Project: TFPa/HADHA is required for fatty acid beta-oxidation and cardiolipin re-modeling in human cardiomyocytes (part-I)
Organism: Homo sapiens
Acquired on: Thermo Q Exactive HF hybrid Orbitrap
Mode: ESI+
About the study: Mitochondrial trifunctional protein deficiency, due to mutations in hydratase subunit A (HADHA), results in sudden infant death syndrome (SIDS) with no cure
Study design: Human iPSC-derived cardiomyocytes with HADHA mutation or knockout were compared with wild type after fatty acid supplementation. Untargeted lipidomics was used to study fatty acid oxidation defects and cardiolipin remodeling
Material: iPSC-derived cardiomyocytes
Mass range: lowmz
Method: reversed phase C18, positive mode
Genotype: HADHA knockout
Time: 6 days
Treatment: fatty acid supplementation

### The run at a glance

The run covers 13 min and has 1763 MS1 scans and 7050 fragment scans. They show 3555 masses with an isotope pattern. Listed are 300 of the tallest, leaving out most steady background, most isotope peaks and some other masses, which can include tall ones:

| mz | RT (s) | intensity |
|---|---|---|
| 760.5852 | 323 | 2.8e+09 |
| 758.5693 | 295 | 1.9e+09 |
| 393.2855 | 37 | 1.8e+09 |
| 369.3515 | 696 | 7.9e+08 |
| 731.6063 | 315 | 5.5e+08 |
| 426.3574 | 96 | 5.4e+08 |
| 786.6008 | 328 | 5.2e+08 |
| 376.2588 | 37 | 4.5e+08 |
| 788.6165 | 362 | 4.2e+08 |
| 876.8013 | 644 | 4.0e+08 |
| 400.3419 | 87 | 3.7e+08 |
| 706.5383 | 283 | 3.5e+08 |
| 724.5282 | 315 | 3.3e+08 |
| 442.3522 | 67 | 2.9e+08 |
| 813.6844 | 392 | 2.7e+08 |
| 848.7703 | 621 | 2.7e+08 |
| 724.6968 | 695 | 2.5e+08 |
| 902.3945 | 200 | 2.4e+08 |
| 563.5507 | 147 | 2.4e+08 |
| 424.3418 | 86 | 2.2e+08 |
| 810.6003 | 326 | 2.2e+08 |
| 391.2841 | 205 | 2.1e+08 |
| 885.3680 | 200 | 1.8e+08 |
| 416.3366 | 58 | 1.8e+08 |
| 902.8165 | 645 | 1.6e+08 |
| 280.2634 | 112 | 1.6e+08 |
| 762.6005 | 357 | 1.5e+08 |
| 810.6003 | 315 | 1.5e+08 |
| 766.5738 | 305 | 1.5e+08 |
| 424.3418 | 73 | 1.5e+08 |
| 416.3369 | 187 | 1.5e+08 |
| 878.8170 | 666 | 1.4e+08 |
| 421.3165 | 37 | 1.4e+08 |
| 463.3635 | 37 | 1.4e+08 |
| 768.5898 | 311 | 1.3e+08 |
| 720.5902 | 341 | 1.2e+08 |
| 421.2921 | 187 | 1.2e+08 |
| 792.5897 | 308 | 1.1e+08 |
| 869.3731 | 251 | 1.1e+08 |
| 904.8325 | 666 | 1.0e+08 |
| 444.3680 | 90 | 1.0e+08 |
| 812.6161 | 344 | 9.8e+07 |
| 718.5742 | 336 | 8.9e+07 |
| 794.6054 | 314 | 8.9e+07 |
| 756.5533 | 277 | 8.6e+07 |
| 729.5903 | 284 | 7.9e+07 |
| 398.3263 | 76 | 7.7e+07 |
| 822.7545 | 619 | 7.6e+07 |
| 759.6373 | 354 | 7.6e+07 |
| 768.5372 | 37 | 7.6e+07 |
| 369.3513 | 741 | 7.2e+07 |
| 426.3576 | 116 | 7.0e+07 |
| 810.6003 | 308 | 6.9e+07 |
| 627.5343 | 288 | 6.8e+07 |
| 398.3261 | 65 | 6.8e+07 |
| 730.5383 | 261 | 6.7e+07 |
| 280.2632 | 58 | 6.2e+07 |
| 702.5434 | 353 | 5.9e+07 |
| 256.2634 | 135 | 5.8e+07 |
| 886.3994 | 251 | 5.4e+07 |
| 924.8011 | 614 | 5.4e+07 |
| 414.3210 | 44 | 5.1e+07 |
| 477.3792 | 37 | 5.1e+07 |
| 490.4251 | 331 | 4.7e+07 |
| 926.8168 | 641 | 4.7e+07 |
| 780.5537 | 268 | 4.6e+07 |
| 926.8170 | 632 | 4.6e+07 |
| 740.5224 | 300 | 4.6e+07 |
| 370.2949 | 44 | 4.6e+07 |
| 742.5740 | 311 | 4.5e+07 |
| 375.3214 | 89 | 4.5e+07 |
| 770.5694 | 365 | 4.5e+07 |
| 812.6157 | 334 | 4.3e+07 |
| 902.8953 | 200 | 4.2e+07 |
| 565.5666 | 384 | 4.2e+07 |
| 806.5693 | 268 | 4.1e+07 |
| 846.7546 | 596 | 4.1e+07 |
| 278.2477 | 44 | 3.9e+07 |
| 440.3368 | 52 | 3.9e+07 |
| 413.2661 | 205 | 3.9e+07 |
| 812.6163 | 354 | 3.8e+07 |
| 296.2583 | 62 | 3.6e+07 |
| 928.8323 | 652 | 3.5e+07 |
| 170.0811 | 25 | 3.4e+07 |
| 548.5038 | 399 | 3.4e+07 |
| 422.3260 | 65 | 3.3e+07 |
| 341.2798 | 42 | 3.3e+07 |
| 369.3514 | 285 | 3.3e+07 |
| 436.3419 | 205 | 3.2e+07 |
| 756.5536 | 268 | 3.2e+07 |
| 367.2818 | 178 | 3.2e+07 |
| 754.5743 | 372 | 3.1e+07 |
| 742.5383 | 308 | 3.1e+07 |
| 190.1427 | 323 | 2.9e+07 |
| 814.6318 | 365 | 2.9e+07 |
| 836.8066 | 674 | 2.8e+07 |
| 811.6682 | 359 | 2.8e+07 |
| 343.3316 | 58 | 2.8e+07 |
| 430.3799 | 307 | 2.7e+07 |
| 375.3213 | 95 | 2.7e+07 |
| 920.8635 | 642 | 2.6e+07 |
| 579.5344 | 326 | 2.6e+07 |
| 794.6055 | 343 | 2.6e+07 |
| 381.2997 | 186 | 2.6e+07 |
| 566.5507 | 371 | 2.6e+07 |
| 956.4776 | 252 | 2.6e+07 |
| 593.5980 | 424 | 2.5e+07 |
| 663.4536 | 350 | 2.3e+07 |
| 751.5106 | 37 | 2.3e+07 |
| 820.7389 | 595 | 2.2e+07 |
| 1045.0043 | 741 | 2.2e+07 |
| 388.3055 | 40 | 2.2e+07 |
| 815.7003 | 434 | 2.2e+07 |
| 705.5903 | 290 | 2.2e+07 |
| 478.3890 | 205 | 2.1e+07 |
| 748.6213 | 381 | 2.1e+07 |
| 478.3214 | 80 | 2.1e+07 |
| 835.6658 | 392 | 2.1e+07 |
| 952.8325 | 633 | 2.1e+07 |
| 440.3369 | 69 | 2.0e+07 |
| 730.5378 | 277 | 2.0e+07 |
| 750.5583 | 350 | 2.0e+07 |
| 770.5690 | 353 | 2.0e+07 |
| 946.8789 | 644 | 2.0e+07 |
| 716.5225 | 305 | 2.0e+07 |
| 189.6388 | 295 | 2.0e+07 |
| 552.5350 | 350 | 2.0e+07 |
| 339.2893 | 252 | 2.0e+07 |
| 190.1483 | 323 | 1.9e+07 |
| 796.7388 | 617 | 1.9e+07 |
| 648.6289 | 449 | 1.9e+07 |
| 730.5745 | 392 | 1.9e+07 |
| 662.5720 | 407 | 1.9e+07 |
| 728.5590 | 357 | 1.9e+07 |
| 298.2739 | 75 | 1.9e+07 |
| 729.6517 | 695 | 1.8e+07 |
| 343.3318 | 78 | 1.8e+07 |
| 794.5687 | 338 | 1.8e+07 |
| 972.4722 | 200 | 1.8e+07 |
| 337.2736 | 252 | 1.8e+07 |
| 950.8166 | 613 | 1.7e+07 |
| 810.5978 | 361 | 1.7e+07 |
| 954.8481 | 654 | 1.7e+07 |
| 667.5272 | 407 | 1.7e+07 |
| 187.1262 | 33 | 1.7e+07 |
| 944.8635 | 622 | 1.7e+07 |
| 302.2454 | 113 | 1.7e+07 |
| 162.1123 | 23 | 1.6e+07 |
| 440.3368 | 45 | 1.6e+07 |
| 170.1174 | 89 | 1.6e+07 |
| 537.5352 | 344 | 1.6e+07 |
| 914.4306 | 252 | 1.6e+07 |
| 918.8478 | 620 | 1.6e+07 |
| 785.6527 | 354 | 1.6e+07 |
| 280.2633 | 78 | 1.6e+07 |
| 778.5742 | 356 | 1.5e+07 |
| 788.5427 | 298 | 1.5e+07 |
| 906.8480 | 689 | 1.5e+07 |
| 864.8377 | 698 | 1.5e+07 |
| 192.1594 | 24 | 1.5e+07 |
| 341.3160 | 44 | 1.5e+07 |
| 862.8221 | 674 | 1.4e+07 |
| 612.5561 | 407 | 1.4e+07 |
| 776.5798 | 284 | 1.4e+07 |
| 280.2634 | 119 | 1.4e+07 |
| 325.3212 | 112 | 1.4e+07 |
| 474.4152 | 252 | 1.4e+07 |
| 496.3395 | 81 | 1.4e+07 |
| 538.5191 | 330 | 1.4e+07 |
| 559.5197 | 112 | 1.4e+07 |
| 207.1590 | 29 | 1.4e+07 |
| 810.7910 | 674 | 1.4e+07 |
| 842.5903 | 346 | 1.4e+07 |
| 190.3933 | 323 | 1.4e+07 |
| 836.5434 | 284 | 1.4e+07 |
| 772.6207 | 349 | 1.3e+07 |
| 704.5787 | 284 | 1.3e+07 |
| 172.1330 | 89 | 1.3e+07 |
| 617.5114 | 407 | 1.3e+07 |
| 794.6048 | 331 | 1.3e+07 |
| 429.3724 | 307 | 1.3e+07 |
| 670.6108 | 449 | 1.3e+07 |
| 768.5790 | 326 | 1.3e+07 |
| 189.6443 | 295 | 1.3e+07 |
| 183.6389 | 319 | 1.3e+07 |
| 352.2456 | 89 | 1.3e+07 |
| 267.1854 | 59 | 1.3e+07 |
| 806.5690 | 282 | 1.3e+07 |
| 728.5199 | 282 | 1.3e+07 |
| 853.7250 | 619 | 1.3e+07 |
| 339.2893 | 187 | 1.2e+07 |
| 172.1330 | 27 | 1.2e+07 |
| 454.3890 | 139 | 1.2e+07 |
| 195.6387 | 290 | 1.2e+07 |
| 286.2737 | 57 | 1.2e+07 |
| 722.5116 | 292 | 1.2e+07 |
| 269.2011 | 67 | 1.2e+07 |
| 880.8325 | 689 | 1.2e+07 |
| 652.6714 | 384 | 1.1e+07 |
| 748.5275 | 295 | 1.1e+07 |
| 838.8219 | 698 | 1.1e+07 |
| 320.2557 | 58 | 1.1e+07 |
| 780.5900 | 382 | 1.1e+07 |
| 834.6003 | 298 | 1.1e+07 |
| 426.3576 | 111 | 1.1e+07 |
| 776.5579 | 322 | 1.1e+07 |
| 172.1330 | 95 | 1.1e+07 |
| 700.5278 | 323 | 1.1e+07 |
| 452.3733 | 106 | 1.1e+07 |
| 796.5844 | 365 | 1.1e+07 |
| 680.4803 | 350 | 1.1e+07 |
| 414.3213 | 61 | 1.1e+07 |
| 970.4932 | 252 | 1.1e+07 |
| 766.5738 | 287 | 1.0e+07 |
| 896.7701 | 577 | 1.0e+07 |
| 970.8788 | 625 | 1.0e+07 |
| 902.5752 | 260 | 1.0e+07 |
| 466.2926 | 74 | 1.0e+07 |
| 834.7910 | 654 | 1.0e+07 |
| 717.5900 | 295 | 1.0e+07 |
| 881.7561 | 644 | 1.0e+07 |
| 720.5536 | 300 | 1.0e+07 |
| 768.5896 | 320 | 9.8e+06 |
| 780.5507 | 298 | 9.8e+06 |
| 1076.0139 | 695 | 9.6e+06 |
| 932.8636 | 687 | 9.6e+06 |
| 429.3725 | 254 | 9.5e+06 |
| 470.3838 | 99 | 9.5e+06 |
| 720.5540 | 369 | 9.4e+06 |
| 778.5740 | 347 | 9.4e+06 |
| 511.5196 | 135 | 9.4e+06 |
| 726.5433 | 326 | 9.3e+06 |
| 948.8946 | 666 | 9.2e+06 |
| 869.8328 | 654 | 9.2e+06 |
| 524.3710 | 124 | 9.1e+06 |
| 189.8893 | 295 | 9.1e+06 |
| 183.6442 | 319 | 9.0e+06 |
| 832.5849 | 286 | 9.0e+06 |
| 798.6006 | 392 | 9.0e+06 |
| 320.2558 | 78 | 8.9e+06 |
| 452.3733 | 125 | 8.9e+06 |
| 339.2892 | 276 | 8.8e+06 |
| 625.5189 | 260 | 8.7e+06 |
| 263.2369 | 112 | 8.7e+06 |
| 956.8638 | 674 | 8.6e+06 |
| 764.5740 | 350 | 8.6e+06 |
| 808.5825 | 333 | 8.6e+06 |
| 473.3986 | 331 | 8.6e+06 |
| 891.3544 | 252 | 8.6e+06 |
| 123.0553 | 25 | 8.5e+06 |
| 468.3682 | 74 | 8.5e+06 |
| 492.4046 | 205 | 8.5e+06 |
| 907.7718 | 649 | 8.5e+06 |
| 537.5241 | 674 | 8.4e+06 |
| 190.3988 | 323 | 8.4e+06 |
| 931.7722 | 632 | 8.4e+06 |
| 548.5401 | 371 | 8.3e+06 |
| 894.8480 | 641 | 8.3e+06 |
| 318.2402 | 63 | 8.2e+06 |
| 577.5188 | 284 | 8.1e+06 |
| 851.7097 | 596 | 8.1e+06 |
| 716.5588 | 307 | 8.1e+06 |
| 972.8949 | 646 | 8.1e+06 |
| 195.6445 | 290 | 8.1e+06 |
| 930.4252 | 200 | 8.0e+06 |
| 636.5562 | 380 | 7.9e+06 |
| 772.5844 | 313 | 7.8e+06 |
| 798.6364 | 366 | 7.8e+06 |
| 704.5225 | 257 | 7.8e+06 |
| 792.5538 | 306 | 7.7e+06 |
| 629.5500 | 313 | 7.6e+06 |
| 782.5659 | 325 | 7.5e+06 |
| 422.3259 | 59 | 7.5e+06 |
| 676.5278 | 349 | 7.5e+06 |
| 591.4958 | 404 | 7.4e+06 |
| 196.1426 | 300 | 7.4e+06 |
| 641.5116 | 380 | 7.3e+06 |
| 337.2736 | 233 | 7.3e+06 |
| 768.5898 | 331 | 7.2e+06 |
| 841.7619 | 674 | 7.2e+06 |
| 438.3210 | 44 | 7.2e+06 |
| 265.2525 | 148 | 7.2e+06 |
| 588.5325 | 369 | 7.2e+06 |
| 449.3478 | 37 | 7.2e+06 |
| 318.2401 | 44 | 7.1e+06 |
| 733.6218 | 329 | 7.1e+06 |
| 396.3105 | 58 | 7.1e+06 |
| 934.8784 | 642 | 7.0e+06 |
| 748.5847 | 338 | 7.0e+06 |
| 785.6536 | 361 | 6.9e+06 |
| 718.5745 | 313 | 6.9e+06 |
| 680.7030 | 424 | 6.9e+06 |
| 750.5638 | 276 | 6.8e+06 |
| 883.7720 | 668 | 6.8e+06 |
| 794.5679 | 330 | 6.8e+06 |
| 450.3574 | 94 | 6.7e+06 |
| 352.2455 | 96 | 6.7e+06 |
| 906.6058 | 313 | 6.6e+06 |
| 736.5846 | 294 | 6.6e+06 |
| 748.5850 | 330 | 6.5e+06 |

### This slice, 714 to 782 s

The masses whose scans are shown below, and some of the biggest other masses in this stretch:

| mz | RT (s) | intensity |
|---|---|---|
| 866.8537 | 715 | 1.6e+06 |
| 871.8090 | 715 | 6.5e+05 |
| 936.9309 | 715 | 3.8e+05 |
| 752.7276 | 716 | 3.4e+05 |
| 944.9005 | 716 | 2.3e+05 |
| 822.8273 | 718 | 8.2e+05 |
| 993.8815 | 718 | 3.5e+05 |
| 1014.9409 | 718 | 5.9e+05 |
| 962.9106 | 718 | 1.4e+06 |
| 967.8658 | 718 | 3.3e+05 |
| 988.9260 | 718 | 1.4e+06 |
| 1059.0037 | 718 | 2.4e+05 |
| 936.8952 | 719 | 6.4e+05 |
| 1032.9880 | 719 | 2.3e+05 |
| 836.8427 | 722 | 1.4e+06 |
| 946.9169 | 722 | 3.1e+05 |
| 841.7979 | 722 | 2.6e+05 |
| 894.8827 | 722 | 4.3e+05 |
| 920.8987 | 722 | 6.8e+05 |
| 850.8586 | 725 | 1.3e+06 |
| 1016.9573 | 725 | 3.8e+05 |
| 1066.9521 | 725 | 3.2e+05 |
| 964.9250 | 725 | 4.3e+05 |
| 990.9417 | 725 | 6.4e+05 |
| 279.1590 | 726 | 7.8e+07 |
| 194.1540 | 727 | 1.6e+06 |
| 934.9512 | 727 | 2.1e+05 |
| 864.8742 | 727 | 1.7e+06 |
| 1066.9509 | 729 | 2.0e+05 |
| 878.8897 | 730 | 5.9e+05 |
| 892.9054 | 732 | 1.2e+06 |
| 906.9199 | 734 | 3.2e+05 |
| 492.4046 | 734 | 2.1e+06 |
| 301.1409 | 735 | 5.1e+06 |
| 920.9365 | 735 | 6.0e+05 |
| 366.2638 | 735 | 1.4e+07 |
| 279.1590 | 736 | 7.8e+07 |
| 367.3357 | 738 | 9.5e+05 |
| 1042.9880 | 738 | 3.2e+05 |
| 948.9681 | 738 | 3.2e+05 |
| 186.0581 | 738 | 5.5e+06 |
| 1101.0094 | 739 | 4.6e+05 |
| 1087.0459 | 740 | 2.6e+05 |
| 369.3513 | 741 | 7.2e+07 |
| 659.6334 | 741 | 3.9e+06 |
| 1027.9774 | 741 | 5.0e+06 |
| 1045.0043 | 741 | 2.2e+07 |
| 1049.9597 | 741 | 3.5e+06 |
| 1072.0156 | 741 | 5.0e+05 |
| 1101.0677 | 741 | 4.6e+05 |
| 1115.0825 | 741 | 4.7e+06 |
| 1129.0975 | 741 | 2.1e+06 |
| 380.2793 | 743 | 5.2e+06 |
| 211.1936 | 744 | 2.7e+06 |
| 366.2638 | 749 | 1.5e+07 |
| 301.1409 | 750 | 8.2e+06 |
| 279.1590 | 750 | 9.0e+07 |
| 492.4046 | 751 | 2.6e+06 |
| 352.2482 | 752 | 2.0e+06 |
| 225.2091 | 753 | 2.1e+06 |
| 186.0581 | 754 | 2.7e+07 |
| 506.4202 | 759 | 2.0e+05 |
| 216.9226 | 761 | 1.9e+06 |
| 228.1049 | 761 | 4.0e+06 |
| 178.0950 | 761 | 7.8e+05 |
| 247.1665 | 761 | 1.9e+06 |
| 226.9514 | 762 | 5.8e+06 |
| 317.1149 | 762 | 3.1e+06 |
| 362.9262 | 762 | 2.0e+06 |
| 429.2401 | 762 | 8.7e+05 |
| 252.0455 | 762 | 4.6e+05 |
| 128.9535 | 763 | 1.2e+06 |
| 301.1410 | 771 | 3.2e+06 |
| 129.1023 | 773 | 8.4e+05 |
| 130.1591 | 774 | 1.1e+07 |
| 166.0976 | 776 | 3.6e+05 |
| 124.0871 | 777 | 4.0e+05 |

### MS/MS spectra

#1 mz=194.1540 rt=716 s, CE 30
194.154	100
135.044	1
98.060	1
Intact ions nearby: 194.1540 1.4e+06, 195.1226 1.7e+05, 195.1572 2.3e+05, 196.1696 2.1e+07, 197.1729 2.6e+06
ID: Best ion formula, uncertain: C12H20NO+.
Peaks:
  98.060: C5H8NO+
  194.154: C12H20NO+ (precursor)

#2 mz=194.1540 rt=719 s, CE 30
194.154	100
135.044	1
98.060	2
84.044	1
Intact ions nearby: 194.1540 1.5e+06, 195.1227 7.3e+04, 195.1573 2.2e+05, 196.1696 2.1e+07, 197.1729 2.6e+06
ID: Composition C12H20NO+; not identified further. This scan alone may not settle the call.
Peaks:
  84.044: C4H6NO+
  98.060: C5H8NO+
  194.154: C12H20NO+ (precursor)

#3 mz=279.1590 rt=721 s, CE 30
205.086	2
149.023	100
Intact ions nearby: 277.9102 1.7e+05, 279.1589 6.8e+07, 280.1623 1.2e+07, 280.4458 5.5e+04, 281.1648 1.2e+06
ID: Tentatively Dibutyl phthalate, CCCCOC(=O)c1ccccc1C(=O)OCCCC or a related isomer (C16H22O4, [M+H]+).
Peaks:
  149.023: C8H5O3+
Chance of each structure for C16H22O4 [M+H]+:
  Dibutyl phthalate, CCCCOC(=O)c1ccccc1C(=O)OCCCC (44%)
  Diisobutyl phthalate, CC(C)COC(=O)c1ccccc1C(=O)OCC(C)C (6%)
  Octyl hydrogen phthalate, CCCCCCCCOC(=O)c1ccccc1C(=O)O (5%)
  not listed (45%)

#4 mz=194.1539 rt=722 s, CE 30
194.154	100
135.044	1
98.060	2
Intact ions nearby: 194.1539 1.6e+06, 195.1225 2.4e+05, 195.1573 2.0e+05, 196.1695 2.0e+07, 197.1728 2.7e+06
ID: Best ion formula, uncertain: C12H20NO+.
Peaks:
  98.060: C5H8NO+
  194.154: C12H20NO+ (precursor)

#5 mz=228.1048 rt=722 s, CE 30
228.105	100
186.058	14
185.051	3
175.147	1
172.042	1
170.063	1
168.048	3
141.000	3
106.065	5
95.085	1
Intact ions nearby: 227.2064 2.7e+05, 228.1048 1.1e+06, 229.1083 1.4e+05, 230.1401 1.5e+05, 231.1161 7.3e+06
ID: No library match. Ranked ion formulas (unconfirmed): C11H18NO2S+ 0.56. The first would be C11H17NO2S as [M+H]+. Assuming C11H18NO2S+: assigned ions: 186.058 C8H12NO2S+, 172.042 C7H10NO2S+, 170.063 C8H12NOS+, 168.048 C8H10NOS+, 141.000 C6H5O2S+, 106.065 C7H8N+, 95.085 C7H11+. Precursor loses C3H6 to 186.058.

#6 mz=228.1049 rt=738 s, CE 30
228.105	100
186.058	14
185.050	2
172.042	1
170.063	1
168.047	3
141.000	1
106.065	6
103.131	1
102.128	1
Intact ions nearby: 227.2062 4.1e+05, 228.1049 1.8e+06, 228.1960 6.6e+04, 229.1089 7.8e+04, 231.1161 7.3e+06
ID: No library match. Ranked ion formulas (unconfirmed): C11H18NO2S+ 0.76. The first would be C11H17NO2S as [M+H]+. Assuming C11H18NO2S+: fragments: 186.058 C8H12NO2S+, 172.042 C7H10NO2S+, 170.063 C8H12NOS+, 168.047 C8H10NOS+, 141.000 C6H5O2S+, 106.065 C7H8N+. Precursor loses C3H6 to 186.058.

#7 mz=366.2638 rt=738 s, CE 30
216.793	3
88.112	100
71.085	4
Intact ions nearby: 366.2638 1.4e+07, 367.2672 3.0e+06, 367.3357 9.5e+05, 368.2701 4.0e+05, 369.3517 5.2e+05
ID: Best ion formula, uncertain: C21H36NO4+.
Peaks:
  88.112: C5H14N+

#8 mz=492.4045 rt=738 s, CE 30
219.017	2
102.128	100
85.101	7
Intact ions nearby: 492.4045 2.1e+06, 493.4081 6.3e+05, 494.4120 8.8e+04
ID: Best ion formula, uncertain: C30H54NO4+.
Peaks:
  85.101: C6H13+
  102.128: C6H16N+

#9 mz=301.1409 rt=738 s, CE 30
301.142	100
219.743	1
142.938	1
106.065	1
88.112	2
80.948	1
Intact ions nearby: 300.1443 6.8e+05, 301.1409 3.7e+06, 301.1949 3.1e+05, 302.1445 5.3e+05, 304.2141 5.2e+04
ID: Composition C16H22NaO4+; not identified further. This ion alone may not settle the call.

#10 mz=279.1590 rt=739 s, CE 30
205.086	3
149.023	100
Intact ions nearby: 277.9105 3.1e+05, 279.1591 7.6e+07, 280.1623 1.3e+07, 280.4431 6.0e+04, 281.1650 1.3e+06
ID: Tentatively Dibutyl phthalate, CCCCOC(=O)c1ccccc1C(=O)OCCCC or a related isomer (C16H22O4, [M+H]+). Likely class: Benzene and substituted derivatives.
Peaks:
  149.023: C8H5O3+
Chance of each structure for C16H22O4 [M+H]+:
  Dibutyl phthalate, CCCCOC(=O)c1ccccc1C(=O)OCCCC (44%)
  Diisobutyl phthalate, CC(C)COC(=O)c1ccccc1C(=O)OCC(C)C (6%)
  Octyl hydrogen phthalate, CCCCCCCCOC(=O)c1ccccc1C(=O)O (5%)
  not listed (45%)

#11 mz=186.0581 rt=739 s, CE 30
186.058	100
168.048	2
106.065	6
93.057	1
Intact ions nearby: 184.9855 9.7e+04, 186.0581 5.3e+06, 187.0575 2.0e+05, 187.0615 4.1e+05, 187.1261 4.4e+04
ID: Best ion formula, uncertain: C8H12NO2S+. The call may need more than this one scan.
Peaks:
  93.057: C6H7N+•
  106.065: C7H8N+
  168.048: C8H10NOS+
  186.058: C8H12NO2S+ (precursor)

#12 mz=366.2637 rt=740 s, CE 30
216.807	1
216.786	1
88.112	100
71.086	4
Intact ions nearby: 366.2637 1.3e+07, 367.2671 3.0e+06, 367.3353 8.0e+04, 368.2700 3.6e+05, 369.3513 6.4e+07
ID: Best ion formula, uncertain: C21H36NO4+. This scan alone may not settle the call.
Peaks:
  88.112: C5H14N+

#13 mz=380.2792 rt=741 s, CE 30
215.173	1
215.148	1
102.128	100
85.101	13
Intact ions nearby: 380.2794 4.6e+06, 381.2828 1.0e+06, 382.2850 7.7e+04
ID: Best ion formula, uncertain: C22H38NO4+.
Peaks:
  85.101: C6H13+
  102.128: C6H16N+

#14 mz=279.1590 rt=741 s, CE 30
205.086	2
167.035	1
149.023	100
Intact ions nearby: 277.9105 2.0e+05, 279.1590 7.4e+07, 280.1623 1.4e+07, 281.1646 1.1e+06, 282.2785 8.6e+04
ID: Likely formula C16H22O4 ([M+H]+, ion C16H23O4+).
Peaks:
  149.023: C8H5O3+
Chance of each structure for C16H22O4 [M+H]+:
  Dibutyl phthalate, CCCCOC(=O)c1ccccc1C(=O)OCCCC (41%)
  Diisobutyl phthalate, CC(C)COC(=O)c1ccccc1C(=O)OCC(C)C (10%)
  Octyl hydrogen phthalate, CCCCCCCCOC(=O)c1ccccc1C(=O)O (8%)
  not listed (41%)

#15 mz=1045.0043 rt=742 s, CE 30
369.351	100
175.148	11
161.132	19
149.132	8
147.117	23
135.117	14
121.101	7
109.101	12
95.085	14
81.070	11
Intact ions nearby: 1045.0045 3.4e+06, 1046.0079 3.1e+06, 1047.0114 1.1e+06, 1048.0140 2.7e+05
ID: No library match. Formula: undetermined. Small ions: 161.132 C12H17+, 149.132 C11H17+, 147.117 C11H15+, 135.117 C10H15+, 121.101 C9H13+, 109.101 C8H13+, 95.085 C7H11+, 81.070 C6H9+.

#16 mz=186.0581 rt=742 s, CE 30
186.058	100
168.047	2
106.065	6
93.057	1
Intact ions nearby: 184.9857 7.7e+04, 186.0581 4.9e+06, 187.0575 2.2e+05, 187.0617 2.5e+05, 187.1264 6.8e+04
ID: Best ion formula, uncertain: C8H12NO2S+. The call may need more than this one scan.
Peaks:
  93.057: C6H7N+•
  106.065: C7H8N+
  168.047: C8H10NOS+
  186.058: C8H12NO2S+ (precursor)

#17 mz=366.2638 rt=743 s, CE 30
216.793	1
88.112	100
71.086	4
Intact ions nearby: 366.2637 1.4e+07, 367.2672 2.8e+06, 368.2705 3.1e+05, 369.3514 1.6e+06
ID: Best ion formula, uncertain: C21H36NO4+.
Peaks:
  88.112: C5H14N+

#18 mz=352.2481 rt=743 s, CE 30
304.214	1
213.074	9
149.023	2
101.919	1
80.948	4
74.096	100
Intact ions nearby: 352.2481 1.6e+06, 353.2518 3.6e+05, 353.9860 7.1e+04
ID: Best ion formula, uncertain: C20H34NO4+. This scan alone may not settle the call.
Peaks:
  74.096: C4H12N+

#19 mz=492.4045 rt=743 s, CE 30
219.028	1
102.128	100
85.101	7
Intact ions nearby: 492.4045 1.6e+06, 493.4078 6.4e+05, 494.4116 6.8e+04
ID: Best ion formula, uncertain: C30H54NO4+.
Peaks:
  85.101: C6H13+
  102.128: C6H16N+

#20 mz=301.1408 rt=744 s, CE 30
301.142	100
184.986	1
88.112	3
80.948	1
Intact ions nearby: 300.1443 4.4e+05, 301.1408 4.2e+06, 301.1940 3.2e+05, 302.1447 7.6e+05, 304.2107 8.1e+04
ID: Composition C16H22NaO4+; not identified further. This ion alone may not settle the call.

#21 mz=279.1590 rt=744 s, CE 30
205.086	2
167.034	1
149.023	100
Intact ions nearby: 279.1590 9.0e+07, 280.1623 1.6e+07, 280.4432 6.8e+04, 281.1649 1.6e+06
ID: Likely formula C16H22O4 ([M+H]+, ion C16H23O4+).
Peaks:
  149.023: C8H5O3+
Chance of each structure for C16H22O4 [M+H]+:
  Dibutyl phthalate, CCCCOC(=O)c1ccccc1C(=O)OCCCC (44%)
  Diisobutyl phthalate, CC(C)COC(=O)c1ccccc1C(=O)OCC(C)C (9%)
  Octyl hydrogen phthalate, CCCCCCCCOC(=O)c1ccccc1C(=O)O (6%)
  not listed (41%)

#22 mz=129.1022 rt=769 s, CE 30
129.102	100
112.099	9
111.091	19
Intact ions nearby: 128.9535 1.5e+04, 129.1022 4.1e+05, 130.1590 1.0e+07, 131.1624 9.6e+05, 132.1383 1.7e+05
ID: Likely formula C6H12N2O ([M+H]+, ion C6H13N2O+).
Peaks:
  111.091: C6H11N2+
  129.102: C6H13N2O+ (precursor)
Chance of each structure for C6H12N2O [M+H]+:
  N-(3,4,5,6-tetrahydro-2H-azepin-7-yl)hydroxylamine, ONC1=NCCCCC1 (7%)
  1-oxido-4-aza-1-azoniabicyclo[2.2.2]octane, [O-][N+]12CCN(CC1)CC2 (7%)
  not listed (86%)

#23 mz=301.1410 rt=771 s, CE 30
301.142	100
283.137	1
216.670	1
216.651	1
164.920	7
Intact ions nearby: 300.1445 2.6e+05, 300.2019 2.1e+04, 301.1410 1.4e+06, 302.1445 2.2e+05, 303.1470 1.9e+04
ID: Composition C16H22NaO4+; not identified further. This ion alone may not settle the call.

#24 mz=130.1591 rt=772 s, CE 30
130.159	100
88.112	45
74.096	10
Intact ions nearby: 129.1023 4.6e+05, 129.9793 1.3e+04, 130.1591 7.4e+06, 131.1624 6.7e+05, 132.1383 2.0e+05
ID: Composition C8H20N+; not identified further.
Peaks:
  74.096: C4H12N+
  88.112: C5H14N+
  130.159: C8H20N+ (precursor)

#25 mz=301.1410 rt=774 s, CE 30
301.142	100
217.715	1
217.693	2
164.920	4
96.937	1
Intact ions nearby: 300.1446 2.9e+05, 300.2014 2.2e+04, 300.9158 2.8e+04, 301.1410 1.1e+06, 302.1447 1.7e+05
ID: Composition C16H22NaO4+; not identified further. This ion alone may not settle the call.

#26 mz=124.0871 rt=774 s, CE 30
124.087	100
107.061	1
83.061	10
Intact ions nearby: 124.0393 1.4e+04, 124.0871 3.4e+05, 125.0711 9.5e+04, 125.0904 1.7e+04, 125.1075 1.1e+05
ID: Composition C6H10N3+; not identified further. This scan alone may not settle the call.
Peaks:
  83.061: C4H7N2+
  107.061: C6H7N2+
  124.087: C6H10N3+ (precursor)

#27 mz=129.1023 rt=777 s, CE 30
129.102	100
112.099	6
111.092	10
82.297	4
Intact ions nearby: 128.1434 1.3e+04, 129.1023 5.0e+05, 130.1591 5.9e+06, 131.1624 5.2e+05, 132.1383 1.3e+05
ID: Likely formula C6H12N2O ([M+H]+, ion C6H13N2O+).
Peaks:
  111.092: C6H11N2+
  129.102: C6H13N2O+ (precursor)

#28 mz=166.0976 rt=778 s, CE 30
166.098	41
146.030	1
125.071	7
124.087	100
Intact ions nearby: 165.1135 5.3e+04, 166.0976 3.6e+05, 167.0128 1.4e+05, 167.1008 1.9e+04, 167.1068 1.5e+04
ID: Likely formula C8H11N3O ([M+H]+, ion C8H12N3O+).
Peaks:
  124.087: C6H10N3+
  125.071: C6H9N2O+
  166.098: C8H12N3O+ (precursor)

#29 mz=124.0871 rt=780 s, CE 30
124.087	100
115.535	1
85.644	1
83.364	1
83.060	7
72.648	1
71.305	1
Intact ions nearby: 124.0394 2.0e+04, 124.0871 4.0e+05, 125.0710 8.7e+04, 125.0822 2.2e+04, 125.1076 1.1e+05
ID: Composition C6H10N3+; not identified further. This scan alone may not settle the call.
Peaks:
  83.060: C4H7N2+
  124.087: C6H10N3+ (precursor)

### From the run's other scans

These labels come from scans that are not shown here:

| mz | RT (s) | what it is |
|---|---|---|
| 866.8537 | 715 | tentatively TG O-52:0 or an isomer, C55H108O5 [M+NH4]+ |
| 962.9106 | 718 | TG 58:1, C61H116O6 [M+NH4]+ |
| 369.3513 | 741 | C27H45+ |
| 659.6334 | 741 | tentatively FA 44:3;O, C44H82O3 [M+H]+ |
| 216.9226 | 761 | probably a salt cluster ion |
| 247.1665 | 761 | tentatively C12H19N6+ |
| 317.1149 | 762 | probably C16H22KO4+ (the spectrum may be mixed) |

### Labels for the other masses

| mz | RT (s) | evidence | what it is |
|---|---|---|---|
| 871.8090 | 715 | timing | probably [M+Na]+ of the molecule that gives 866.8537 (tentatively TG O-52:0 or an isomer) |
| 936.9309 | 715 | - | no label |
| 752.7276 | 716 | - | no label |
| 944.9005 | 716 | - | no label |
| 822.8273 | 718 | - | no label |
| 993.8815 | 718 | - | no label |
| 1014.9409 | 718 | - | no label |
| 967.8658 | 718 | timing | probably [M+Na]+ of the molecule that gives 962.9106 (TG 58:1) |
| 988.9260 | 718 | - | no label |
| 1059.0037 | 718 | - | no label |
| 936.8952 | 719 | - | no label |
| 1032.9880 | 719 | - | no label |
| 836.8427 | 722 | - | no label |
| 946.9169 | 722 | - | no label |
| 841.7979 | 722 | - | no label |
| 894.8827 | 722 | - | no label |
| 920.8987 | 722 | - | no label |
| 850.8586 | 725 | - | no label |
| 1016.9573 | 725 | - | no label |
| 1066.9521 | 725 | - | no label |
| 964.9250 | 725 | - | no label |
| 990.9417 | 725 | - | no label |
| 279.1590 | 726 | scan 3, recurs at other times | tentatively Dibutyl phthalate or an isomer, C16H22O4 [M+H]+, usually a lab contaminant (perhaps background, or a peak's tail) |
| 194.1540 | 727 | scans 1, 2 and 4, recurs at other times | tentatively C12H20NO+ (perhaps background, or a peak's tail) |
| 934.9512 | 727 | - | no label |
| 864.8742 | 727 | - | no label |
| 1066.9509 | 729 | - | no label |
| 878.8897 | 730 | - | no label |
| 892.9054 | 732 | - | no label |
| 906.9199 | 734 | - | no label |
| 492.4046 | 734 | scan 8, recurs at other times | tentatively C30H54NO4+ (perhaps background, or a peak's tail) |
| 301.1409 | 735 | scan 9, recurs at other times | probably C16H22NaO4+ (perhaps background, or a peak's tail) |
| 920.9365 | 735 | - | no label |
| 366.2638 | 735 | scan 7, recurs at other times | tentatively C21H36NO4+ (perhaps background, or a peak's tail) |
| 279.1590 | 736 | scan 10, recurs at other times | tentatively Dibutyl phthalate or an isomer, C16H22O4 [M+H]+, usually a lab contaminant (perhaps background, or a peak's tail) |
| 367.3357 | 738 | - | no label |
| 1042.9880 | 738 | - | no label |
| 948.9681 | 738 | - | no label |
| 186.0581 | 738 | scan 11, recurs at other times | tentatively C8H12NO2S+ (perhaps background, or a peak's tail) |
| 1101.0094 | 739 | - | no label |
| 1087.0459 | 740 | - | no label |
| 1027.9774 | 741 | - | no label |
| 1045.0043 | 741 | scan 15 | no label |
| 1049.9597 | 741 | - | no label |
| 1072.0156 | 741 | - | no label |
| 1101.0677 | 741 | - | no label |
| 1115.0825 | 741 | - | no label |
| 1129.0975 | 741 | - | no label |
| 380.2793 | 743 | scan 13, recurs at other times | tentatively C22H38NO4+ (perhaps background, or a peak's tail) |
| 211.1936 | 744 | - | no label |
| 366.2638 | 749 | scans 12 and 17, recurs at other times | tentatively C21H36NO4+ (perhaps background, or a peak's tail) |
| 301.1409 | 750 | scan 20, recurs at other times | probably C16H22NaO4+ (perhaps background, or a peak's tail) |
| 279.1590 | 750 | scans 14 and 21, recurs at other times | probably C16H22O4 [M+H]+ (perhaps background, or a peak's tail) |
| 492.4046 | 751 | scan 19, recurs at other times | tentatively C30H54NO4+ (perhaps background, or a peak's tail) |
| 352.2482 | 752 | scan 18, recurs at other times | tentatively C20H34NO4+ (perhaps background, or a peak's tail) |
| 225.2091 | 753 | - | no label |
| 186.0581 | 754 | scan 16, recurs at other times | tentatively C8H12NO2S+ (perhaps background, or a peak's tail) |
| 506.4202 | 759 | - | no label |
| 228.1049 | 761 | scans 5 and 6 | no label |
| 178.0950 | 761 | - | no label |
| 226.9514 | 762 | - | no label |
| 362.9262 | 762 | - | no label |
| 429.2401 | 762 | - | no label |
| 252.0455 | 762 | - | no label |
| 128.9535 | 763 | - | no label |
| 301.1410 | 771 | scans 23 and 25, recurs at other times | probably C16H22NaO4+ (perhaps background, or a peak's tail) |
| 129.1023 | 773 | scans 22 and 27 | probably C6H12N2O [M+H]+ |
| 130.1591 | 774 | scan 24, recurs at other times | C8H20N+ (perhaps background, or a peak's tail) |
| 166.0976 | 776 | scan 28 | probably C8H11N3O [M+H]+ |
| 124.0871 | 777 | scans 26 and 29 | probably C6H10N3+ |

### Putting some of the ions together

- At 715 s, 2 masses probably come from one molecule, tentatively TG O-52:0 or an isomer (C55H108O5): 866.8537 [M+NH4]+ and 871.8090 [M+Na]+.
- At 718 s, 2 masses probably come from one molecule, TG 58:1 (C61H116O6): 962.9106 [M+NH4]+ and 967.8658 [M+Na]+.